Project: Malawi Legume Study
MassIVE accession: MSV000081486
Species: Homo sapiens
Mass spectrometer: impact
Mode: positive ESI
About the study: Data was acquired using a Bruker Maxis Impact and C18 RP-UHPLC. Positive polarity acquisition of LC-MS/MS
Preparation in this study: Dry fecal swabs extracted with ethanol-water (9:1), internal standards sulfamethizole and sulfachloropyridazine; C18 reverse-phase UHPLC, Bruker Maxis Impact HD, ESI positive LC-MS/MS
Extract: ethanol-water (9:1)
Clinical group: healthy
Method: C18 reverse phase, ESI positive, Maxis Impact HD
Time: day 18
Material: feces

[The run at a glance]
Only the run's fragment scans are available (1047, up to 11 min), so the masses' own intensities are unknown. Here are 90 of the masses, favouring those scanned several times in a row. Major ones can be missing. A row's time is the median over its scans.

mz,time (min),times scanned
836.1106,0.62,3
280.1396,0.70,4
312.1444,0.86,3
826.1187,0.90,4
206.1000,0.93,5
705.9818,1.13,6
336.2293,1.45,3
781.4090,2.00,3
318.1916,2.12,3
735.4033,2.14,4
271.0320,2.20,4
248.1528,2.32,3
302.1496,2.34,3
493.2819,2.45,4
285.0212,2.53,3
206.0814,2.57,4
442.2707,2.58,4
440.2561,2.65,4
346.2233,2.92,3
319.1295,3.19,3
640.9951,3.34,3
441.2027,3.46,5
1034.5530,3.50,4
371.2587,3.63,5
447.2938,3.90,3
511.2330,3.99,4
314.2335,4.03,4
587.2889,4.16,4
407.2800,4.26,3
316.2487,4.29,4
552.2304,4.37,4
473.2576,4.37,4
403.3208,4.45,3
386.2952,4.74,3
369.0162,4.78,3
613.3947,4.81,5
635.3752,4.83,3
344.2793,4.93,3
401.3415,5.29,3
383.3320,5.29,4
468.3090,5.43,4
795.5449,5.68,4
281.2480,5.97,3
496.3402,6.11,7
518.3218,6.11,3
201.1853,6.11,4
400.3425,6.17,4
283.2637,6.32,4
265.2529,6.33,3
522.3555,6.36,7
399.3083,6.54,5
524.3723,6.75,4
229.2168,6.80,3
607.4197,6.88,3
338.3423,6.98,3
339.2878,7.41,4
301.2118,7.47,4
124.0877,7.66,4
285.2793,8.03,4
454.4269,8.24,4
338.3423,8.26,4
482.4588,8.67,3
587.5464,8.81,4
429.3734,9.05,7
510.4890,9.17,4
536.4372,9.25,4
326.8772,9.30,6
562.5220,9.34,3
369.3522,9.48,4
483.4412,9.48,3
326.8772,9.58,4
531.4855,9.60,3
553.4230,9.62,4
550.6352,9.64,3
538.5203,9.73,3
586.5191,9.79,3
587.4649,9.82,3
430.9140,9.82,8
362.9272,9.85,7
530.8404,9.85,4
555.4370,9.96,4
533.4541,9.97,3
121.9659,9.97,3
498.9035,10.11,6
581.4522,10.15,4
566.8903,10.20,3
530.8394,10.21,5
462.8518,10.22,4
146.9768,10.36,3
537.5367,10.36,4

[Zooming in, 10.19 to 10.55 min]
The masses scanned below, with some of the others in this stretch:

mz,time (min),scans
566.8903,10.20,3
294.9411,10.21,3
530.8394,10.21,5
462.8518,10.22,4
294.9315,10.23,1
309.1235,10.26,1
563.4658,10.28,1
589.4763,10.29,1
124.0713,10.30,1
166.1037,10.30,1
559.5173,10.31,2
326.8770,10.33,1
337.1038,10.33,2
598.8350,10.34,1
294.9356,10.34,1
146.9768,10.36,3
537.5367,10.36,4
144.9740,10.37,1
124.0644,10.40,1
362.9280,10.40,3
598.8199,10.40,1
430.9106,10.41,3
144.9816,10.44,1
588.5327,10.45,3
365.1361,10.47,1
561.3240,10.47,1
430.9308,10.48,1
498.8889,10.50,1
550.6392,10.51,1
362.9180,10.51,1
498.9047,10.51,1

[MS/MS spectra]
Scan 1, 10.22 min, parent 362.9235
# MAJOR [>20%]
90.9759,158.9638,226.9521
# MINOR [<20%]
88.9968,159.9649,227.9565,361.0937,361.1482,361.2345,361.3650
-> Reads as salt cluster ion. (p = 0.80)

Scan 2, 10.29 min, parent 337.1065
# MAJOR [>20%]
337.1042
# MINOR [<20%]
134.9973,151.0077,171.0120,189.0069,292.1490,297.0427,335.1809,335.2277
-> Best ion formula, uncertain: C18H18NaO5+. This scan alone may not settle the call.

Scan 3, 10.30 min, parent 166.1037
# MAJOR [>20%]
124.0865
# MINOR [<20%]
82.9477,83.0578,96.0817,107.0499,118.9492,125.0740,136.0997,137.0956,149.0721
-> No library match. No confident formula.

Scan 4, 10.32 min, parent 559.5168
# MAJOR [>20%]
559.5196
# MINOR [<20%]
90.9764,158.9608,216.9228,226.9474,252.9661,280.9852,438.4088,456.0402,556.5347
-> Best ion formula, uncertain: C34H68N2NaO2+. Another ion of the same compound would help confirm this.

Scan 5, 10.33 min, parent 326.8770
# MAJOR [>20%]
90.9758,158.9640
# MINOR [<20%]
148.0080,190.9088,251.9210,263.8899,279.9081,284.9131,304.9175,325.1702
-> Reads as inorganic or metal-containing ion. (p = 0.80)

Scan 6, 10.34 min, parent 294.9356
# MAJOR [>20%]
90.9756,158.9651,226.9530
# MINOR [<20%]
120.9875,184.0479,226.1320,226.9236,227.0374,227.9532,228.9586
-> Reads as salt cluster ion. (p = 0.80)

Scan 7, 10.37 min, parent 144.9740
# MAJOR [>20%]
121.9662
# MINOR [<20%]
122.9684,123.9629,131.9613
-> Reads as inorganic or metal-containing ion. (p = 0.80)

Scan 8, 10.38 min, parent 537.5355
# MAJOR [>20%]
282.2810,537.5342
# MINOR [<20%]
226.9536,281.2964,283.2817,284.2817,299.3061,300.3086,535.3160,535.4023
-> Ion C34H69N2O2+, likely [M+H]+ of C34H68N2O2; structure open. This scan alone may not settle the call. (p = 0.78).
Annotated peaks: 281.2964: C18H37N2+; 282.2810: C18H36NO+; 299.3061: C18H39N2O+; 537.5342: C34H69N2O2+ (precursor)
Ranked candidates for C34H68N2O2 [M+H]+: N-[2-(hexadecanoylamino)ethyl]hexadecanamide, CCCCCCCCCCCCCCCC(=O)NCCNC(=O)CCCCCCCCCCCCCCC, p=17%; 2-hexyl-N-[2-(2-hexyldecanoylamino)ethyl]decanamide, CCCCCCCCC(CCCCCC)C(=O)NCCNC(=O)C(CCCCCC)CCCCCCCC, p=3%; other, p=80%

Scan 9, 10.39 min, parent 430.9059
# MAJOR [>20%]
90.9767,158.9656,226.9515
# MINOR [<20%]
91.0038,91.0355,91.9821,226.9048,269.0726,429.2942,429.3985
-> Reads as inorganic or metal-containing ion. (p = 0.80)

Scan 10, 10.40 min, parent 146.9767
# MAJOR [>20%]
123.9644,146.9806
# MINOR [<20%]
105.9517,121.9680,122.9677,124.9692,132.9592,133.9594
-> Reads as inorganic or metal-containing ion. (p = 0.80)

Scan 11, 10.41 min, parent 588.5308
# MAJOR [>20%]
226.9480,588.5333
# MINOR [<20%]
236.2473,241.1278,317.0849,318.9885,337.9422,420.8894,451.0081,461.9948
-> Best ion formula, uncertain: C38H70NO3+. This scan alone may not settle the call.

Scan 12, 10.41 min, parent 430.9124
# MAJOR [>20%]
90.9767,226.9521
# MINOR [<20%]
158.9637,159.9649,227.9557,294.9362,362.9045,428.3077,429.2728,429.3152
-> Reads as salt cluster ion. (p = 0.80)

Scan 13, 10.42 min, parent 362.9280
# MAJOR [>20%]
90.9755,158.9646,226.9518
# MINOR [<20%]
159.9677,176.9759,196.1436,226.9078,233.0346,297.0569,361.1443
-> Reads as salt cluster ion. (p = 0.80)

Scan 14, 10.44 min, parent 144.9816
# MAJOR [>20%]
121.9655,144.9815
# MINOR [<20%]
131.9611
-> Reads as inorganic or metal-containing ion. (p = 0.80)

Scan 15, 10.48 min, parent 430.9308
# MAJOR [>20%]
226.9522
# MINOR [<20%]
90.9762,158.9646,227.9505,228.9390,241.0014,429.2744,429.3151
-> Reads as inorganic or metal-containing ion. (p = 0.80)

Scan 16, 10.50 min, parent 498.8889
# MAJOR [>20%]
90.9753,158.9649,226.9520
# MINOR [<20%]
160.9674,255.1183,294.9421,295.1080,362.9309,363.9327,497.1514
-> Reads as inorganic or metal-containing ion. (p = 0.80)

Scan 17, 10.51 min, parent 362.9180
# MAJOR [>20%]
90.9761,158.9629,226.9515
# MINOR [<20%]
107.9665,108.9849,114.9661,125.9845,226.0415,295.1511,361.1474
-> Reads as inorganic or metal-containing ion. (p = 0.80)

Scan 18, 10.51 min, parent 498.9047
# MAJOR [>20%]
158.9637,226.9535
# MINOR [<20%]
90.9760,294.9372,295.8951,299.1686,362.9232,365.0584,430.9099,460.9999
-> Reads as salt cluster ion. (p = 0.80)

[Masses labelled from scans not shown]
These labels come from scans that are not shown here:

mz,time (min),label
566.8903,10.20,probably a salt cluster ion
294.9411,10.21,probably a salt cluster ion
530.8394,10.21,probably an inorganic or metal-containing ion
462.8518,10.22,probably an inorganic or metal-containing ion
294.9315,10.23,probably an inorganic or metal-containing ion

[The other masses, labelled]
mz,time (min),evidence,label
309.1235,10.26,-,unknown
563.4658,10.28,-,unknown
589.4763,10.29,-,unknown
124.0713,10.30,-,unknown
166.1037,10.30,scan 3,unknown
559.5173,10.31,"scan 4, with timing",probably [M+Na]+ of the molecule that gives 537.5367 (C34H68N2O2)
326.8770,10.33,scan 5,probably an inorganic or metal-containing ion
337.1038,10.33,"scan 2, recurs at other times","tentatively C18H18NaO5+ (perhaps background, or a peak's tail)"
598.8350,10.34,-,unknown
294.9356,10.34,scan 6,probably a salt cluster ion
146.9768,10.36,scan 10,probably an inorganic or metal-containing ion
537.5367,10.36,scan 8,probably C34H68N2O2 [M+H]+
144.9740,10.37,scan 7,probably an inorganic or metal-containing ion
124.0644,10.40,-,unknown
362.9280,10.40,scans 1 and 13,probably a salt cluster ion
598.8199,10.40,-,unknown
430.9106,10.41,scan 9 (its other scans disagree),probably an inorganic or metal-containing ion
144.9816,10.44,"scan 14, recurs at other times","probably an inorganic or metal-containing ion (perhaps background, or a peak's tail)"
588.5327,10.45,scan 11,tentatively C38H70NO3+
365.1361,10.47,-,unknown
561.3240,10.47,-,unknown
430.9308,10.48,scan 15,probably an inorganic or metal-containing ion
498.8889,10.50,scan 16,probably an inorganic or metal-containing ion
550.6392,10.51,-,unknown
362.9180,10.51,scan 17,probably an inorganic or metal-containing ion
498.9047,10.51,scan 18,probably a salt cluster ion

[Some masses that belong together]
- At 10.36 min, 2 masses probably come from one molecule, C34H68N2O2: 537.5367 [M+H]+ and 559.5173 [M+Na]+.